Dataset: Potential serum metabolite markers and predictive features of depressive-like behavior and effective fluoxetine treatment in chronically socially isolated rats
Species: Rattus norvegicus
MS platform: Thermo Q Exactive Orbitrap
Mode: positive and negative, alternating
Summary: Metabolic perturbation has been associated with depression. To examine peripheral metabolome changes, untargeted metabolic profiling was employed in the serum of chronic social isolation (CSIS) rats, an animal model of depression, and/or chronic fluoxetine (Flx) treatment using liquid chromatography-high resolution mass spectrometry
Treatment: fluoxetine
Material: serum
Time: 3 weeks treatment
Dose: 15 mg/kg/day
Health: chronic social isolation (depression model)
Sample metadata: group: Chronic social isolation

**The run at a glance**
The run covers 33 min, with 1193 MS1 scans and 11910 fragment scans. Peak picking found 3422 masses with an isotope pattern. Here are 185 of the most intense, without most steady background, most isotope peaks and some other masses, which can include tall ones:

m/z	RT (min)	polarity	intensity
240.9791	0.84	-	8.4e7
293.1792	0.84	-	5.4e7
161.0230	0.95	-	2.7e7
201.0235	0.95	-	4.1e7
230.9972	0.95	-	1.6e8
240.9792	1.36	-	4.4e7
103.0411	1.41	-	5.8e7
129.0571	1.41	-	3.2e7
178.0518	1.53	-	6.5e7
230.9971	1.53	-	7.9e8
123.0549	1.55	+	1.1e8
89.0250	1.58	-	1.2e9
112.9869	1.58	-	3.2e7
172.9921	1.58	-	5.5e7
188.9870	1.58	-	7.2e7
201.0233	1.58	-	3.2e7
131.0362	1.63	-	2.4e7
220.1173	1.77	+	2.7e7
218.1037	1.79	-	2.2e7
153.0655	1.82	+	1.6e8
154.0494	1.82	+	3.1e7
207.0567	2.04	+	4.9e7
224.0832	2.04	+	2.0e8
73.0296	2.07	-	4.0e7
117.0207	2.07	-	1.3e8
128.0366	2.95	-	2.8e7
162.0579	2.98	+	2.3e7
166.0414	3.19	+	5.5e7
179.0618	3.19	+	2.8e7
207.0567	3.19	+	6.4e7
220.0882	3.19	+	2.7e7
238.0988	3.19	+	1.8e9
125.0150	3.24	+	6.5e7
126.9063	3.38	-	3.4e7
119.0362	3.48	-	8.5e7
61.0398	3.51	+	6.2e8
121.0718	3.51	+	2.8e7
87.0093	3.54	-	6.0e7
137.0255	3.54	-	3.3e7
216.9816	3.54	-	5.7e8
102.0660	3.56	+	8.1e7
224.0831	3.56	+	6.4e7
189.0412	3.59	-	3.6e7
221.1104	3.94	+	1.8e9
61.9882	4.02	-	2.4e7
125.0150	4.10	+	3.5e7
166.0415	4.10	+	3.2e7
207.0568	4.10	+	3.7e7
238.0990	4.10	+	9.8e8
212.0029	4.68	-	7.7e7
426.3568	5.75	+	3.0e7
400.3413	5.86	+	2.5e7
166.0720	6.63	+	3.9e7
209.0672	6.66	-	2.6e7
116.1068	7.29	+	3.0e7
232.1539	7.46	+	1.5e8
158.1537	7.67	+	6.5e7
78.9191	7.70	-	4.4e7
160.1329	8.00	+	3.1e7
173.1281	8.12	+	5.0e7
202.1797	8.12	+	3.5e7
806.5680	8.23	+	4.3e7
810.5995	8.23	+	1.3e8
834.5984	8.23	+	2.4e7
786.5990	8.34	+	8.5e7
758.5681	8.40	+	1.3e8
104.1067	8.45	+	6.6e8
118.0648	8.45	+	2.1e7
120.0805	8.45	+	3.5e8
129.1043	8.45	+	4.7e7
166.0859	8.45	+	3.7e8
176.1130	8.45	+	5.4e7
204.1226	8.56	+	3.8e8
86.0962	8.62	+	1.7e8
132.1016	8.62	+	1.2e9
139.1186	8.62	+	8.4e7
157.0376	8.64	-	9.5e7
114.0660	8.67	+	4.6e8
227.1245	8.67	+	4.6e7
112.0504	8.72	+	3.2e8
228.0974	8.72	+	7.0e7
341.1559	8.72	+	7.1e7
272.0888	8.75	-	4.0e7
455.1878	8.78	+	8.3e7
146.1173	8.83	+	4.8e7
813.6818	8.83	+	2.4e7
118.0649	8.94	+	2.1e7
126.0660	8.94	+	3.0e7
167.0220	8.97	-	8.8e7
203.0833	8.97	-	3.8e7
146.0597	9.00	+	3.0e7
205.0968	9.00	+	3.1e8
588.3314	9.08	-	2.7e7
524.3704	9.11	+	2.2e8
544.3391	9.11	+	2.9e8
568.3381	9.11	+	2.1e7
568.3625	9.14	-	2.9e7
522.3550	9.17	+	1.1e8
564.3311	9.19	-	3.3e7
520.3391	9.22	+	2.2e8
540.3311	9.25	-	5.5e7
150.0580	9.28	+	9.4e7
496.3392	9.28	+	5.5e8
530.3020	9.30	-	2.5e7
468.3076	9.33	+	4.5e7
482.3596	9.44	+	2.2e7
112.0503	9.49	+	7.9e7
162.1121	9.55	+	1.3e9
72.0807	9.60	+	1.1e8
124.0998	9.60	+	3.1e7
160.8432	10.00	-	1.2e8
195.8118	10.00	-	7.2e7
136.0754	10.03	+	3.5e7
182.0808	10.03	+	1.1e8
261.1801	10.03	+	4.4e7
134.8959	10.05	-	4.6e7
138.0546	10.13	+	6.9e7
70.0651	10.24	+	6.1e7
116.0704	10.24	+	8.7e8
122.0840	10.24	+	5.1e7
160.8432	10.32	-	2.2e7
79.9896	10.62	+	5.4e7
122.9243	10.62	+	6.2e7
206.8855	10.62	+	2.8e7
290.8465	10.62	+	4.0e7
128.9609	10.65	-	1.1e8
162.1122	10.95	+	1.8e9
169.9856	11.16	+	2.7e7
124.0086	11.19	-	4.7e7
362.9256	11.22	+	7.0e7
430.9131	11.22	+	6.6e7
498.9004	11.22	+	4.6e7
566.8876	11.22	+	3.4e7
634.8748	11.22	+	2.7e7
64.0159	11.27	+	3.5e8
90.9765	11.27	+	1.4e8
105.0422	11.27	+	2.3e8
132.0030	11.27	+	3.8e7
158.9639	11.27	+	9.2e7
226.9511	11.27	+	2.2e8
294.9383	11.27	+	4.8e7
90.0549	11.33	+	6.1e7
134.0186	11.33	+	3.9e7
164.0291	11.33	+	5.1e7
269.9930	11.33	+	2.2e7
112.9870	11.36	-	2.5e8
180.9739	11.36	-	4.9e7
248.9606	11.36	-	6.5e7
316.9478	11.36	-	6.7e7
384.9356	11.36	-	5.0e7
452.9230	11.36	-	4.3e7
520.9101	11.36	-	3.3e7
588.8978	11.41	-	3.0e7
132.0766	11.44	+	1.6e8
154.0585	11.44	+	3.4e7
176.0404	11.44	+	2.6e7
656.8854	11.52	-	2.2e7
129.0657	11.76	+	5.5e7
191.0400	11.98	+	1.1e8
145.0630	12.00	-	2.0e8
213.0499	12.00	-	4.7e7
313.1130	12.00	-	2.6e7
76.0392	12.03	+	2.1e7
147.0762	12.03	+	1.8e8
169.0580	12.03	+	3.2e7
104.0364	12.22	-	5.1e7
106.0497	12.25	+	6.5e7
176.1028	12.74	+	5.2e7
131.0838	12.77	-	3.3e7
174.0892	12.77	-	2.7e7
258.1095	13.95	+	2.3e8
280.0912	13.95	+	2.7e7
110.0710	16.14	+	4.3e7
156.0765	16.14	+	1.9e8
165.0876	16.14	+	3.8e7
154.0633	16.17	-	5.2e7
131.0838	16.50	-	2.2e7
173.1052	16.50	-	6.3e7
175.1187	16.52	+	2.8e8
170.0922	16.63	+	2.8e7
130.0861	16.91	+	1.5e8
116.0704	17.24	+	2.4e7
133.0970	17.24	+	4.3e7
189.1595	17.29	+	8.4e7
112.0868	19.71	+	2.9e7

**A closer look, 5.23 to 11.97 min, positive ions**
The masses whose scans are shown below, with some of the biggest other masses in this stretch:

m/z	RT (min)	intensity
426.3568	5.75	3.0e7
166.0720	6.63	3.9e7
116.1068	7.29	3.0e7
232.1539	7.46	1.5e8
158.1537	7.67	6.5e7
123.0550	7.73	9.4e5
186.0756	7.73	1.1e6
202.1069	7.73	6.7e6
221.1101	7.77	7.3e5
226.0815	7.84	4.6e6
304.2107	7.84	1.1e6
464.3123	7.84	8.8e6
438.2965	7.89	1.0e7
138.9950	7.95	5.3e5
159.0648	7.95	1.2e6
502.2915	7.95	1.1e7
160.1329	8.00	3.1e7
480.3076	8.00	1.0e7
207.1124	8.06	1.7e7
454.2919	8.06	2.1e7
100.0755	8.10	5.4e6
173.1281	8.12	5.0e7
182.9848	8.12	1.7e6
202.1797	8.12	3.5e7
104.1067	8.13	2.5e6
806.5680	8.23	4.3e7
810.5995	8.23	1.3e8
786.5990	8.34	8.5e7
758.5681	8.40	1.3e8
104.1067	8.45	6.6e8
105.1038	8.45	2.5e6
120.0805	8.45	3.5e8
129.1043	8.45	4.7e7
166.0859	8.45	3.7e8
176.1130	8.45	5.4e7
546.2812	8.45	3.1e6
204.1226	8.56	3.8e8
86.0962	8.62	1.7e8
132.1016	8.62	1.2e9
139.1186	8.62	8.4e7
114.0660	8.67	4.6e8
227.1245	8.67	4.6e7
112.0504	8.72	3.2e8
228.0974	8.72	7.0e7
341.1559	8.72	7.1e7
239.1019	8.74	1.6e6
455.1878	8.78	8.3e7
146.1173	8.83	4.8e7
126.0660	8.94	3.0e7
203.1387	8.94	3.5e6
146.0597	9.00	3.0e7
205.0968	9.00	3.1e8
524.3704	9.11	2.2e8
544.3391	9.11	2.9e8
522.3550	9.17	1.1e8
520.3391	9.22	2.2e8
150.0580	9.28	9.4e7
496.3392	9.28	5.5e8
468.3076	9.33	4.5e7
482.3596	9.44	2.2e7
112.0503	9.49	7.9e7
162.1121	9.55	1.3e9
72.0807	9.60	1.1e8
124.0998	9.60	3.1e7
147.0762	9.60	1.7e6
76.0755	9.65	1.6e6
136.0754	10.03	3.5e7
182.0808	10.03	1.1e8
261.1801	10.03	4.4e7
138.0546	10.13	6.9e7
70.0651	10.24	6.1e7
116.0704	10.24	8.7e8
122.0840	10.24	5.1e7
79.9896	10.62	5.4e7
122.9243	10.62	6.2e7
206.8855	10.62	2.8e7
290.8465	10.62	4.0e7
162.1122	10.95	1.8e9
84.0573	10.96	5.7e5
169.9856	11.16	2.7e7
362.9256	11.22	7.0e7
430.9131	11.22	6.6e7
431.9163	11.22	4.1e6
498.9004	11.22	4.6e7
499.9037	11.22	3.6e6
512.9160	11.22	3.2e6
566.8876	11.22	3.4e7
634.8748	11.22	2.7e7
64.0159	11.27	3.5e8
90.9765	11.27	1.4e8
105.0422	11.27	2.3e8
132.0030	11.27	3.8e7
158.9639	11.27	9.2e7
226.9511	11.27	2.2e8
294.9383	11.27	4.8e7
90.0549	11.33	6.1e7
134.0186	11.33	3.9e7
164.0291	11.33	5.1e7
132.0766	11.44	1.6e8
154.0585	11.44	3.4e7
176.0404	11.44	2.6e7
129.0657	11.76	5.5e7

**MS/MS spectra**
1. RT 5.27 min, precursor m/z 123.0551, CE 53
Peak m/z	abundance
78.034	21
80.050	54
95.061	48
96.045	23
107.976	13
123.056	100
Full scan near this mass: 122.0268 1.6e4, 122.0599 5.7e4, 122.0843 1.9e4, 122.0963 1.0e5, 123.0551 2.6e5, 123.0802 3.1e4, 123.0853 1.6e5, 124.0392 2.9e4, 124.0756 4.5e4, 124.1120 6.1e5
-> Likely formula C6H6N2O ([M+H]+, ion C6H7N2O+). Likely class: Pyridines and derivatives.
Assigned peaks: 78.034: C5H4N+; 80.050: C5H6N+; 95.061: C5H7N2+; 96.045: C5H6NO+; 123.056: precursor
Candidates for C6H6N2O [M+H]+, with the chance of each: Nicotinamide, NC(=O)c1cccnc1: 41%; Isonicotinamide, NC(=O)c1ccncc1: 7%; not listed: 52%

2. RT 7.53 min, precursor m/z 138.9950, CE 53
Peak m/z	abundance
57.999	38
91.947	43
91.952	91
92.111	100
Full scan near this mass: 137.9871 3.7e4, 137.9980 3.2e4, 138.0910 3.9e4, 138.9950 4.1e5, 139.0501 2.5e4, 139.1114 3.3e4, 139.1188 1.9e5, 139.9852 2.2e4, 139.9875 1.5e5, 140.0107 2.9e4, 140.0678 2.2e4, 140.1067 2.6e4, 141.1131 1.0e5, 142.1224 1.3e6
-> Likely inorganic or metal-containing ion. A better scan would help confirm this.

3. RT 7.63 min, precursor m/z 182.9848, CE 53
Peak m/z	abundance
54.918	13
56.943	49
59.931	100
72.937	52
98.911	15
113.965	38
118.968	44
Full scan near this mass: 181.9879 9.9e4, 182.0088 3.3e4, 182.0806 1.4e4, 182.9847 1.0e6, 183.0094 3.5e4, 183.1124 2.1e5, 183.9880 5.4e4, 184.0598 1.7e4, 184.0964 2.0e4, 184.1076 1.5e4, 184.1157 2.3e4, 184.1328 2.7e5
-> Likely inorganic or metal-containing ion.

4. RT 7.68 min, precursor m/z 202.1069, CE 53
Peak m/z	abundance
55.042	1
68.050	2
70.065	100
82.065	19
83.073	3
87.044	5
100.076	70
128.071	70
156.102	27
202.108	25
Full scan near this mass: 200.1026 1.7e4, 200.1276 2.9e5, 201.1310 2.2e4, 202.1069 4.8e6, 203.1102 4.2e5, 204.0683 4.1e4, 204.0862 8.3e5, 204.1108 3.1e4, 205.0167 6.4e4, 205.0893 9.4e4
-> The ion is C9H16NO4+. Likely class: Carboxylic acids and derivatives.
Assigned peaks: 70.065: C4H8N+; 82.065: C5H8N+; 87.044: C4H7O2+; 100.076: C5H10NO+; 128.071: C6H10NO2+; 156.102: C8H14NO2+; 202.108: precursor

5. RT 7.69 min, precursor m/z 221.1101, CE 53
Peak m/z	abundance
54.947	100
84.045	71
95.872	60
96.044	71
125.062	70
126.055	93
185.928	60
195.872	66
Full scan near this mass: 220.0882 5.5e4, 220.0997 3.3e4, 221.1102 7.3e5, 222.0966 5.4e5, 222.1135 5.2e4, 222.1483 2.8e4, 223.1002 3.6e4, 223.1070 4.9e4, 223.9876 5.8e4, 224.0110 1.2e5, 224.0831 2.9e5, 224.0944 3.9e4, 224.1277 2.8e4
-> Ion formula probably C12H17N2S+. A better scan would help confirm this. Some main peaks are unassigned, so the spectrum may be mixed.

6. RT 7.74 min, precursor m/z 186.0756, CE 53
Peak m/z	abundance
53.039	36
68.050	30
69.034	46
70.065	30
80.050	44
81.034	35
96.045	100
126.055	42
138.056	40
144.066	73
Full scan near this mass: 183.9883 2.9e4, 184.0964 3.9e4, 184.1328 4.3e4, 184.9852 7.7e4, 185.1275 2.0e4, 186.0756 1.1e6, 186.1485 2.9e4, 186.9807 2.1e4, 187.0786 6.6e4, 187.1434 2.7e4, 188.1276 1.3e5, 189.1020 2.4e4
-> The ion is C8H12NO4+.
Assigned peaks: 53.039: C4H5+; 68.050: C4H6N+; 69.034: C4H5O+; 70.065: C4H8N+; 80.050: C5H6N+; 81.034: C5H5O+; 96.045: C5H6NO+; 126.055: C6H8NO2+; 138.056: C7H8NO2+; 144.066: C6H10NO3+

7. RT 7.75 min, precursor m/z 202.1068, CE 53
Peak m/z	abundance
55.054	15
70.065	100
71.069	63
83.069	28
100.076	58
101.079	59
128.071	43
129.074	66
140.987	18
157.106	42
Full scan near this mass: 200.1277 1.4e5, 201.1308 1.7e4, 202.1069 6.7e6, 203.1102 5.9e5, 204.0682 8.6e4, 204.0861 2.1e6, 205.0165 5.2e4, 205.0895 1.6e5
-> Likely formula C9H15NO4 ([M+H]+, ion C9H16NO4+).

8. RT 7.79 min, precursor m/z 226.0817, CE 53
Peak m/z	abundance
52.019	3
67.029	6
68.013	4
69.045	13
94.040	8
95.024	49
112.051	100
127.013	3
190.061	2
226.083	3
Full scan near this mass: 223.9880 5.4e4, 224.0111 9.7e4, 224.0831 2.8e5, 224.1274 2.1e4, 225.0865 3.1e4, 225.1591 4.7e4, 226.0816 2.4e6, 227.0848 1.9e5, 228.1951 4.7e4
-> The ion is C9H12N3O4+. Likely class: Diazines.
Assigned peaks: 67.029: C3H3N2+; 69.045: C3H5N2+; 94.040: C4H4N3+; 95.024: C4H3N2O+; 112.051: C4H6N3O+; 226.083: precursor

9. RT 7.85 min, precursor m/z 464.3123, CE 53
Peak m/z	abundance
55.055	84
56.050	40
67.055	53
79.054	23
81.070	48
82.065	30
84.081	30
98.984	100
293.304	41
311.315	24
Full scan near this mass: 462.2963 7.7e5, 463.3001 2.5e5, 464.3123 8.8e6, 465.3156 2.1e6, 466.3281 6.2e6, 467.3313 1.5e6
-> Ion formula probably C23H47NO6P+. Another ion of the same compound would help confirm this.
Assigned peaks: 55.055: C4H7+; 56.050: C3H6N+; 67.055: C5H7+; 79.054: C6H7+; 81.070: C6H9+; 82.065: C5H8N+; 84.081: C5H10N+; 98.984: H4O4P+

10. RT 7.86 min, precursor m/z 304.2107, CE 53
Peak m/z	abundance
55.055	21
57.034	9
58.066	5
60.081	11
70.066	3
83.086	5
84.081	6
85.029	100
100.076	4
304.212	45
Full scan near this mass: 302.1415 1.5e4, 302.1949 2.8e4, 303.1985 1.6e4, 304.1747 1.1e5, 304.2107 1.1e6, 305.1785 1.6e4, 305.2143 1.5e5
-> Level 3: CAR 8:0;O | C15H29NO5 | [M+H]+.
Assigned peaks: 55.055: C4H7+; 57.034: C3H5O+; 58.066: C3H8N+; 60.081: C3H10N+; 83.086: C6H11+; 84.081: C5H10N+; 85.029: C4H5O2+; 100.076: C5H10NO+; 304.212: precursor

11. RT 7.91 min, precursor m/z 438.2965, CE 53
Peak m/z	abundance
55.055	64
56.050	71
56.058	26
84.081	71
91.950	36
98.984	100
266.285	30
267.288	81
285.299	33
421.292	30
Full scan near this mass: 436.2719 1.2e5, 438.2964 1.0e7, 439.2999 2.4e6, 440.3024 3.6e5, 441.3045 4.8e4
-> Likely formula C21H44NO6P ([M+H]+, ion C21H45NO6P+). Likely class: Glycerophospholipids. A better scan would help confirm this.
Assigned peaks: 55.055: C4H7+; 56.050: C3H6N+; 84.081: C5H10N+; 98.984: H4O4P+; 266.285: C18H36N+
Candidates for C21H44NO6P [M+H]+, with the chance of each: CCCCCCCCCCCCCCC=CNCCOP(=O)(O)OCC(O)CO (in silico): 6%; CCCCCCCCCCCCCCC=COCC(CO)OP(=O)(O)OCCN: 5%; not listed: 89%

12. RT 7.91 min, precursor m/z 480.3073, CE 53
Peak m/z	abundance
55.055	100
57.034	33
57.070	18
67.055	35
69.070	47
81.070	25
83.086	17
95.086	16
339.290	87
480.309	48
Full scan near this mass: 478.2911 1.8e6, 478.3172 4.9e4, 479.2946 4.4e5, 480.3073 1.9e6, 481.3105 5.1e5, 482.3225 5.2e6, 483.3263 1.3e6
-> Level 3: LPE 18:1 | C23H46NO7P | [M+H]+.
Assigned peaks: 55.055: C4H7+; 57.034: C3H5O+; 57.070: C4H9+; 67.055: C5H7+; 69.070: C5H9+; 81.070: C6H9+; 83.086: C6H11+; 95.086: C7H11+; 339.290: C21H39O3+; 480.309: precursor

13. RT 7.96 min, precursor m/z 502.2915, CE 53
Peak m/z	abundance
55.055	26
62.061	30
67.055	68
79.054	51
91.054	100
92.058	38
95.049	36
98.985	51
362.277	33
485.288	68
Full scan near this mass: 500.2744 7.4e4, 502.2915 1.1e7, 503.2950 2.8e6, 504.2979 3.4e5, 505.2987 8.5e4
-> Appears at about the same time as scan 12, and the two masses fit one molecule, C23H46NO7P, as [M+H]+ there and [M+Na]+ here. Going by this scan only: Not annotated.

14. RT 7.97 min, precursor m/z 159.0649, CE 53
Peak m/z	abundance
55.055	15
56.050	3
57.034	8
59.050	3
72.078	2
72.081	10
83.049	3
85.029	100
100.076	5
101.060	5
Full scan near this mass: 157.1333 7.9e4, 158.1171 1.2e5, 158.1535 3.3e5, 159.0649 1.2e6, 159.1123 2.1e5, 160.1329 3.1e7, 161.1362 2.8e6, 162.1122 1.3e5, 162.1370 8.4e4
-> The ion is C7H11O4+.
Assigned peaks: 55.055: C4H7+; 57.034: C3H5O+; 85.029: C4H5O2+; 101.060: C5H9O2+

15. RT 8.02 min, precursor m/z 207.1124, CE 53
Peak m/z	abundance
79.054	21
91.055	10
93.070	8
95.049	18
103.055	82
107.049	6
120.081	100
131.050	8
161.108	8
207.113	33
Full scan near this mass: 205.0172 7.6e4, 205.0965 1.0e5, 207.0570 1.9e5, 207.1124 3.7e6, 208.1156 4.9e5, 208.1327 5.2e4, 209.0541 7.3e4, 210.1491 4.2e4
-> Likely formula C11H14N2O2 ([M+H]+, ion C11H15N2O2+). Likely class: Carboxylic acids and derivatives.
Assigned peaks: 79.054: C6H7+; 91.055: C7H7+; 93.070: C7H9+; 95.049: C6H7O+; 103.055: C8H7+; 107.049: C7H7O+; 120.081: C8H10N+; 131.050: C9H7O+; 161.108: C10H13N2+; 207.113: precursor
Candidates for C11H14N2O2 [M+H]+, with the chance of each: CC(N)=NC(Cc1ccccc1)C(=O)O (in silico): 17%; not listed: 83%

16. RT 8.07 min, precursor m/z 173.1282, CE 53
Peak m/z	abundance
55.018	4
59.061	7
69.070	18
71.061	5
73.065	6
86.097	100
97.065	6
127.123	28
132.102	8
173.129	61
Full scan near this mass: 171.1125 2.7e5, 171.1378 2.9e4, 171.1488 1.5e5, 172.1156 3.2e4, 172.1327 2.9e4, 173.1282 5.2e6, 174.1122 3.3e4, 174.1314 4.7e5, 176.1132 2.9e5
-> Likely formula C8H16N2O2 ([M+H]+, ion C8H17N2O2+). Likely class: Carboxylic acids and derivatives.
Assigned peaks: 59.061: C2H7N2+; 69.070: C5H9+; 71.061: C3H7N2+; 73.065: C4H9O+; 86.097: C5H12N+; 97.065: C6H9O+; 127.123: C7H15N2+; 132.102: C6H14NO2+; 173.129: precursor
Candidates for C8H16N2O2 [M+H]+, with the chance of each: CC(N)=NC(CC(C)C)C(=O)O (in silico): 13%; not listed: 87%

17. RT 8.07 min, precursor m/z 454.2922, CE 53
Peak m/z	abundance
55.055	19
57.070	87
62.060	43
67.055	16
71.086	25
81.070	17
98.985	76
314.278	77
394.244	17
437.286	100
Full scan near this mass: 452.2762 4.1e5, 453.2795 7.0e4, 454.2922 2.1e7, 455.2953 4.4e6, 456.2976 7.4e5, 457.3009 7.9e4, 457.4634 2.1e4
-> The ion is C21H45NO7P+. Likely class: Glycerophospholipids.
Assigned peaks: 55.055: C4H7+; 57.070: C4H9+; 62.060: C2H8NO+; 67.055: C5H7+; 71.086: C5H11+; 81.070: C6H9+; 98.985: H4O4P+

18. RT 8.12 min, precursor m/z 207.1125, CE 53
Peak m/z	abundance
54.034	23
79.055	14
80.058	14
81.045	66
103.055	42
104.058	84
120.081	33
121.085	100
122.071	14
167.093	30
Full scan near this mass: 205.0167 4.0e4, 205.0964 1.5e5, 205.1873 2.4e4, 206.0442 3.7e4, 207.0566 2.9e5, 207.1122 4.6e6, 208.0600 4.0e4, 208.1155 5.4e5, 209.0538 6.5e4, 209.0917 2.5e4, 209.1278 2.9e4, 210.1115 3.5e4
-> The ion is C11H15N2O2+. Likely class: Carboxylic acids and derivatives.
Assigned peaks: 54.034: C3H4N+; 79.055: C6H7+; 81.045: C4H5N2+; 103.055: C8H7+; 120.081: C8H10N+

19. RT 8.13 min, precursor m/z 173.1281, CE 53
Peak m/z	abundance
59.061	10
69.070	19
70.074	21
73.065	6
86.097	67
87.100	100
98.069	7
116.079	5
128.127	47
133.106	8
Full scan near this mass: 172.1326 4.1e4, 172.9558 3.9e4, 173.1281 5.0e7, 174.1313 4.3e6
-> Likely formula C8H16N2O2 ([M+H]+, ion C8H17N2O2+). Some main peaks are unassigned, so the spectrum may be mixed.

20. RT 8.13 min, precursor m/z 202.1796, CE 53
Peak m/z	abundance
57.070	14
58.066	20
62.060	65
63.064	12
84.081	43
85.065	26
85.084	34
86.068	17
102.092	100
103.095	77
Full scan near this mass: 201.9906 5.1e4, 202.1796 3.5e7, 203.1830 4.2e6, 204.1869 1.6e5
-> [M+H]+ of C11H23NO2; best candidate, uncertain: 4-Hydroxy-1-(2-hydroxyethyl)-2,2,6,6-tetramethylpiperidine, CC1(C)CC(O)CC(C)(C)N1CCO.
Assigned peaks: 57.070: C4H9+; 58.066: C3H8N+; 62.060: C2H8NO+; 84.081: C5H10N+; 85.065: C5H9O+; 102.092: C5H12NO+
Candidates for C11H23NO2 [M+H]+, with the chance of each: 4-Hydroxy-1-(2-hydroxyethyl)-2,2,6,6-tetramethylpiperidine, CC1(C)CC(O)CC(C)(C)N1CCO: 52%; 1-(1-hydroxyethyl)-2,2,6,6-tetramethylpiperidin-4-ol, CC(O)N1C(C)(C)CC(O)CC1(C)C: 8%; 1-(methoxymethyl)-2,2,6,6-tetramethylpiperidin-4-ol, COCN1C(C)(C)CC(O)CC1(C)C: 6%; 1-(2-hydroxyethyl)-2,2,5,6-tetramethylpiperidin-4-ol, CC1C(O)CC(C)(C)N(CCO)C1C: 4%; 1-hydroxy-2,2,6-trimethyl-6-propylpiperidin-4-ol, CCCC1(C)CC(O)CC(C)(C)N1O: 3%; not listed: 27%

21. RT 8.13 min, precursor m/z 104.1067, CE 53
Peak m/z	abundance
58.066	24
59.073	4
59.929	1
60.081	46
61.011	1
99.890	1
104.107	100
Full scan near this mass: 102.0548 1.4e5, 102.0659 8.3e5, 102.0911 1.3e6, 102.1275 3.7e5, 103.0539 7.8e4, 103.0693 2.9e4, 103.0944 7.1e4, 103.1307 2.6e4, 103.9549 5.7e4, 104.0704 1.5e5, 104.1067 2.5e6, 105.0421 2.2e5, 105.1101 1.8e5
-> Tentatively Choline, C[N+](C)(C)CCO or a related isomer (C5H14NO, [M]+). Likely class: Organonitrogen compounds.
Assigned peaks: 58.066: C3H8N+; 60.081: C3H10N+; 104.107: precursor
Candidates for C5H14NO [M]+, with the chance of each: Choline, C[N+](C)(C)CCO: 47%; not listed: 53%

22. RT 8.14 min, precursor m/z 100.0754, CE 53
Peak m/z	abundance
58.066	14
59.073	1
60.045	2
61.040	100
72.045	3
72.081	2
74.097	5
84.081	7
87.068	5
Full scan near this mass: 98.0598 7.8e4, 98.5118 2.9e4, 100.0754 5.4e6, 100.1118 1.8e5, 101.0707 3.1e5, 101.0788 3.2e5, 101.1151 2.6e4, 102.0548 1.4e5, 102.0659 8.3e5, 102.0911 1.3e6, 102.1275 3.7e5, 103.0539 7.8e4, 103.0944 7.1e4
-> Likely formula C5H9NO ([M+H]+, ion C5H10NO+). Some main peaks are unassigned, so the spectrum may be mixed.

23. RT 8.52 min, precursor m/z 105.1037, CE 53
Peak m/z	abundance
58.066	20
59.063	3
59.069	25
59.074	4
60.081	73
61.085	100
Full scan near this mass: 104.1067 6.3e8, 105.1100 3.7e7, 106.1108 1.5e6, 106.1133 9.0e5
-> Unassigned. The spectrum may be mixed.

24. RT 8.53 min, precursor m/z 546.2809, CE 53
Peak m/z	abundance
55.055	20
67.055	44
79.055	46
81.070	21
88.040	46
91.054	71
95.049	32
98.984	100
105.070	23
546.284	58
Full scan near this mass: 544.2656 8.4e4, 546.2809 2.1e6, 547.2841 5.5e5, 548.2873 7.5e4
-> Likely formula C26H44NO9P ([M+H]+, ion C26H45NO9P+). Likely class: Glycerophospholipids.
Assigned peaks: 55.055: C4H7+; 67.055: C5H7+; 79.055: C6H7+; 81.070: C6H9+; 88.040: C3H6NO2+; 91.054: C7H7+; 95.049: C6H7O+; 98.984: H4O4P+; 105.070: C8H9+; 546.284: precursor

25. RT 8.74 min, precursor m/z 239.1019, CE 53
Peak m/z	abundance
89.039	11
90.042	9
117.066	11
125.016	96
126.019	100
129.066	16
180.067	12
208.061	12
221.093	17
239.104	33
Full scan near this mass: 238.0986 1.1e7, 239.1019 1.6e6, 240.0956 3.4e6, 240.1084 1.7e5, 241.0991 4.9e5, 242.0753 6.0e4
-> The ion is C13H17ClNO+. The selected precursor is its M+1 isotope peak.

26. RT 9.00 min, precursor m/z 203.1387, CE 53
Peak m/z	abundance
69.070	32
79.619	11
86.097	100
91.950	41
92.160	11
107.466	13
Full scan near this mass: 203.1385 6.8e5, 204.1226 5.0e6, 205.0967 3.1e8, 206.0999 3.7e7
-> The ion is C9H19N2O3+. Likely class: Carboxylic acids and derivatives.
Assigned peaks: 69.070: C5H9+; 86.097: C5H12N+
Candidates for C9H18N2O3 [M+H]+, with the chance of each: Leu-ala, CC(C)CC(N)C(=O)NC(C)C(=O)O: 28%; Ala-Ile, CCC(C)C(NC(=O)C(C)N)C(=O)O: 14%; H-ile-ala-oh, CCC(C)C(N)C(=O)NC(C)C(=O)O: 12%; not listed: 46%

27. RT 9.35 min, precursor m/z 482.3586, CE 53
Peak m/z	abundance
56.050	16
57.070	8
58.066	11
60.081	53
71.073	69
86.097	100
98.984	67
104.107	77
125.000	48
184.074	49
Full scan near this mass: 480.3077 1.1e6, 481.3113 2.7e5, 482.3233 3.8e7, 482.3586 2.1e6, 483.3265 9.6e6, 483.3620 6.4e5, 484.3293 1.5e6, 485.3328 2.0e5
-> Likely formula C24H52NO6P ([M+H]+, ion C24H53NO6P+). Likely class: Glycerophospholipids. The spectrum may be mixed.
Assigned peaks: 56.050: C3H6N+; 57.070: C4H9+; 58.066: C3H8N+; 60.081: C3H10N+; 86.097: C5H12N+; 98.984: H4O4P+; 104.107: C5H14NO+; 125.000: C2H6O4P+; 184.074: C5H15NO4P+

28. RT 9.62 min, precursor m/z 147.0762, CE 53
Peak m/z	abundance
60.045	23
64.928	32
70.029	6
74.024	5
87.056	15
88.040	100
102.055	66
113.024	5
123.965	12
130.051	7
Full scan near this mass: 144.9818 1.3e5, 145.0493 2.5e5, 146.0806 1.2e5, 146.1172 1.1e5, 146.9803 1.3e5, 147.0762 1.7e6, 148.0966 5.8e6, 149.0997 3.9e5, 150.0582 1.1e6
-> [M+H]+ of C5H10N2O3; best candidate, uncertain: Asparagine methyl ester, COC(=O)C(N)CC(N)=O. Likely class: Carboxylic acids and derivatives.
Assigned peaks: 60.045: C2H6NO+; 70.029: C3H4NO+; 74.024: C2H4NO2+; 87.056: C3H7N2O+; 88.040: C3H6NO2+; 102.055: C4H8NO2+; 130.051: C5H8NO3+
Candidates for C5H10N2O3 [M+H]+, with the chance of each: Asparagine methyl ester, COC(=O)C(N)CC(N)=O: 60%; not listed: 40%

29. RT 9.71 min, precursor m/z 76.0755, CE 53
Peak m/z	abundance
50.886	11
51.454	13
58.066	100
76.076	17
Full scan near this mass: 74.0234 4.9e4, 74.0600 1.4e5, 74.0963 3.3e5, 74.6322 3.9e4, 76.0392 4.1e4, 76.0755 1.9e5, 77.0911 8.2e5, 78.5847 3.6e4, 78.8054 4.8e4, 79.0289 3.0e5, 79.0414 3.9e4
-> Likely formula C3H9NO ([M+H]+, ion C3H10NO+). A better scan would help confirm this.
Assigned peaks: 58.066: C3H8N+; 76.076: precursor
Candidates for C3H9NO [M+H]+, with the chance of each: 1-Amino-2-propanol, CC(O)CN: 47%; 3-Amino-1-propanol, NCCCO: 9%; Alaninol, CC(N)CO: 4%; not listed: 40%

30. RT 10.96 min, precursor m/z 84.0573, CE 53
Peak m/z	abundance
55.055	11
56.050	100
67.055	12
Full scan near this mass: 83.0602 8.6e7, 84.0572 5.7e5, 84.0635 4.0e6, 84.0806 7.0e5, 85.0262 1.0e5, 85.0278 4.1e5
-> Likely formula C3H5N3 ([M+H]+, ion C3H6N3+). The spectrum may be mixed.

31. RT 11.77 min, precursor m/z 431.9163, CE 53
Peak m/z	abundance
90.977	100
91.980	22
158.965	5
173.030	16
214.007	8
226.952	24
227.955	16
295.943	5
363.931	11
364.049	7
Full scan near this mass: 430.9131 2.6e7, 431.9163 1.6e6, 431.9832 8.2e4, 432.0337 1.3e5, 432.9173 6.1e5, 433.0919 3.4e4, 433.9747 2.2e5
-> Likely inorganic or metal-containing ion.

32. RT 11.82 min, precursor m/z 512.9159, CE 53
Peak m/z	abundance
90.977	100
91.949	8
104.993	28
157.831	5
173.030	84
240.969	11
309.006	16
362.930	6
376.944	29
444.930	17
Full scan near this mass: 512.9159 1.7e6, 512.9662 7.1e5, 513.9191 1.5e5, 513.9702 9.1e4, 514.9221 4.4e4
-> Likely inorganic or metal-containing ion.

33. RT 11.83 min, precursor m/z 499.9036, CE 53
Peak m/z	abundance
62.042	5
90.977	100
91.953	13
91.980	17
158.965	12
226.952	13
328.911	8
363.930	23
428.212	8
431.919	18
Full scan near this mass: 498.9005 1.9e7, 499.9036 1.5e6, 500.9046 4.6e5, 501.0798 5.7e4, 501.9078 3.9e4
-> Likely inorganic or metal-containing ion.

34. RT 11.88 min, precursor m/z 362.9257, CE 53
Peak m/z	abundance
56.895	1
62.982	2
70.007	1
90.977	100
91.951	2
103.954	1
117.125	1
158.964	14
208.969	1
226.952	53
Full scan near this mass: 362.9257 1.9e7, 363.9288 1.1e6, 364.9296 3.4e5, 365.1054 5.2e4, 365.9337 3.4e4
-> Likely salt cluster ion.

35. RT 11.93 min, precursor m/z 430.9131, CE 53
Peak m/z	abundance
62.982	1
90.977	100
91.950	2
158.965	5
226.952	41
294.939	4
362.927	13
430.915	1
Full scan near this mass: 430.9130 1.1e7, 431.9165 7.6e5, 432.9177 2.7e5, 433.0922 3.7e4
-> Likely salt cluster ion.

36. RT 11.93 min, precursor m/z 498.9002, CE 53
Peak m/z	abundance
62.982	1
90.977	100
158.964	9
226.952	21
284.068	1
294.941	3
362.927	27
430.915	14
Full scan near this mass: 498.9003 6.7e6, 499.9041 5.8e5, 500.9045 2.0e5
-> Likely salt cluster ion.

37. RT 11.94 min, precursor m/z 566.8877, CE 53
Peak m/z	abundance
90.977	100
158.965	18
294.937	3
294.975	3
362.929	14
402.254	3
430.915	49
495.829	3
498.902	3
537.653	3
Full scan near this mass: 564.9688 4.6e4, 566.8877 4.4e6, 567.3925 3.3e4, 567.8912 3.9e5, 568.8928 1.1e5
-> Likely salt cluster ion.

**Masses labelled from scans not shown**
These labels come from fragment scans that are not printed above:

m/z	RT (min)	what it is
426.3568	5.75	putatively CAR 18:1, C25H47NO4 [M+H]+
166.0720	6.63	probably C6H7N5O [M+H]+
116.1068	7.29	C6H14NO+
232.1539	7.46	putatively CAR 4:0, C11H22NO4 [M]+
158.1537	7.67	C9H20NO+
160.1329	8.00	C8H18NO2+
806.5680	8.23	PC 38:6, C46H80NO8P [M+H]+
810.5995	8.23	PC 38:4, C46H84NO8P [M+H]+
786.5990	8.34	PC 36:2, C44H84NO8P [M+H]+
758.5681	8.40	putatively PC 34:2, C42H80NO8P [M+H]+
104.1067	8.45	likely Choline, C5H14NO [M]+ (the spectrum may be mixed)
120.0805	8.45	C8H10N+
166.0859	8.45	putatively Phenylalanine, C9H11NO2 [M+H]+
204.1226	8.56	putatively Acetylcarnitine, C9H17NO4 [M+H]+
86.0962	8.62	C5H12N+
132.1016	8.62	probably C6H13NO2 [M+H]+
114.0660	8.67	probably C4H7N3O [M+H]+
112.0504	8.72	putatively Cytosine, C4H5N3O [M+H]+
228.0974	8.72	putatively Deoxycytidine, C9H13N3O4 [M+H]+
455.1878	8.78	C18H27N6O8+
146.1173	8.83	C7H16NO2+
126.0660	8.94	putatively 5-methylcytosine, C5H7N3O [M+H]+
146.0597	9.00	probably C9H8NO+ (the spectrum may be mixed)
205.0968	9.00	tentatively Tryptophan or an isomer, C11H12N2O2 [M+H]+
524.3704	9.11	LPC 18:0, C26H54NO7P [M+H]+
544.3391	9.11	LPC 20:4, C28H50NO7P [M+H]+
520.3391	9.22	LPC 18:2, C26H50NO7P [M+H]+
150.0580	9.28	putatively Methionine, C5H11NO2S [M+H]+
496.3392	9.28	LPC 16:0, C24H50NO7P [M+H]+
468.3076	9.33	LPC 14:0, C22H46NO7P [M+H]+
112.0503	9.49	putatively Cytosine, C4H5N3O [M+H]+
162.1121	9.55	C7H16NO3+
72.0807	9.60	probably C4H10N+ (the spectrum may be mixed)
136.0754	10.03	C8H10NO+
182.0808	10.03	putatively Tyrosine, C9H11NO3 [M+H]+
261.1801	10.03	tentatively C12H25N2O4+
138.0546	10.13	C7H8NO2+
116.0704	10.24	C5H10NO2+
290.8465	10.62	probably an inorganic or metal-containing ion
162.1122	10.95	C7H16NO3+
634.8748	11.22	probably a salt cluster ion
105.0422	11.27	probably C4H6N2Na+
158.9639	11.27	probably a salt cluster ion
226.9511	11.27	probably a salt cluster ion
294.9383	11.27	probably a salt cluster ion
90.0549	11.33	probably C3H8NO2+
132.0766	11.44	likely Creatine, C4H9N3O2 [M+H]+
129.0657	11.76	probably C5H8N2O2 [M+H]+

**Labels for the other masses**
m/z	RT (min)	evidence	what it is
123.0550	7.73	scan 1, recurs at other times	probably C6H6N2O [M+H]+ (perhaps background, or a peak's tail)
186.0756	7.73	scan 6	C8H12NO4+
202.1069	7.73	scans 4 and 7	probably C9H15NO4 [M+H]+
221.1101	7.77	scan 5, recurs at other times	tentatively C12H17N2S+ (the spectrum may be mixed) (perhaps background, or a peak's tail)
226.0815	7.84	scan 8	C9H12N3O4+
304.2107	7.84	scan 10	CAR 8:0;O, C15H29NO5 [M+H]+
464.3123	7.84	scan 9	tentatively C23H47NO6P+
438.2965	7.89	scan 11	probably C21H44NO6P [M+H]+
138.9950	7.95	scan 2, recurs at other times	probably an inorganic or metal-containing ion (perhaps background, or a peak's tail)
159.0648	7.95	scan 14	C7H11O4+
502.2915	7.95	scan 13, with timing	probably [M+Na]+ of the molecule that gives 480.3076 (LPE 18:1)
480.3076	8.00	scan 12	LPE 18:1, C23H46NO7P [M+H]+
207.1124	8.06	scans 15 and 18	probably C11H14N2O2 [M+H]+
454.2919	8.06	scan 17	C21H45NO7P+
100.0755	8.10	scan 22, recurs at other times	probably C5H9NO [M+H]+ (the spectrum may be mixed) (perhaps background, or a peak's tail)
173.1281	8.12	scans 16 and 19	probably C8H16N2O2 [M+H]+
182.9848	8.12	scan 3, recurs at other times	probably an inorganic or metal-containing ion (perhaps background, or a peak's tail)
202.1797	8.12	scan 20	tentatively 4-Hydroxy-1-(2-hydroxyethyl)-2,2,6,6-tetramethylpiperidine, C11H23NO2 [M+H]+, usually a lab contaminant
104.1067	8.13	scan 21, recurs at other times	tentatively Choline or an isomer, C5H14NO [M]+ (perhaps background, or a peak's tail)
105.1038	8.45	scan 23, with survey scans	probably an isotope peak of 104.1067
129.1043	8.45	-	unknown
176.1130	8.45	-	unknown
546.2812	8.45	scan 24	probably C26H44NO9P [M+H]+
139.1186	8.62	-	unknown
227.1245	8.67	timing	probably [2M+H]+ of the molecule that gives 114.0660 (C4H7N3O)
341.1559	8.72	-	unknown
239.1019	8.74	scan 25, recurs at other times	perhaps an isotope peak of C13H17ClNO+ (perhaps background, or a peak's tail)
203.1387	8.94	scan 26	C9H19N2O3+
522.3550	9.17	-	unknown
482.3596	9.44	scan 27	probably C24H52NO6P [M+H]+ (the spectrum may be mixed)
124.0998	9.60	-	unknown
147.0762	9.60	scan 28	tentatively Asparagine methyl ester, C5H10N2O3 [M+H]+
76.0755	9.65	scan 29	probably C3H9NO [M+H]+
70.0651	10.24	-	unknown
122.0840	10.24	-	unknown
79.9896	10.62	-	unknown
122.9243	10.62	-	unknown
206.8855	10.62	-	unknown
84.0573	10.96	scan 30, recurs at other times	probably C3H5N3 [M+H]+ (the spectrum may be mixed) (perhaps background, or a peak's tail)
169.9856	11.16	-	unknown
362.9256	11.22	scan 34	probably a salt cluster ion
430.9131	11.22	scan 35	probably a salt cluster ion
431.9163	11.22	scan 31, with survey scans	probably an isotope peak of 430.9131
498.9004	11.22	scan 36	probably a salt cluster ion
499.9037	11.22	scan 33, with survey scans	probably an isotope peak of 498.9004
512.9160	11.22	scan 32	probably an inorganic or metal-containing ion
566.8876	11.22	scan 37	probably a salt cluster ion
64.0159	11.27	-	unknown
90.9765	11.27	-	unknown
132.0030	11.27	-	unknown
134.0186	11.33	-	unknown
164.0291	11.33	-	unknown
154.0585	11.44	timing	probably [M+Na]+ of the molecule that gives 132.0766 (likely Creatine)
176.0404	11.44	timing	probably [M+2Na-H]+ of the molecule that gives 132.0766 (likely Creatine)

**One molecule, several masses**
- At 8.00 min, 2 masses probably come from one molecule, LPE 18:1 (C23H46NO7P): 480.3076 [M+H]+ and 502.2915 [M+Na]+.
- At 8.67 min, 2 masses probably come from one molecule, C4H7N3O: 114.0660 [M+H]+ and 227.1245 [2M+H]+.
- At 11.44 min, 3 masses probably come from one molecule, likely Creatine (C4H9N3O2): 132.0766 [M+H]+, 154.0585 [M+Na]+ and 176.0404 [M+2Na-H]+.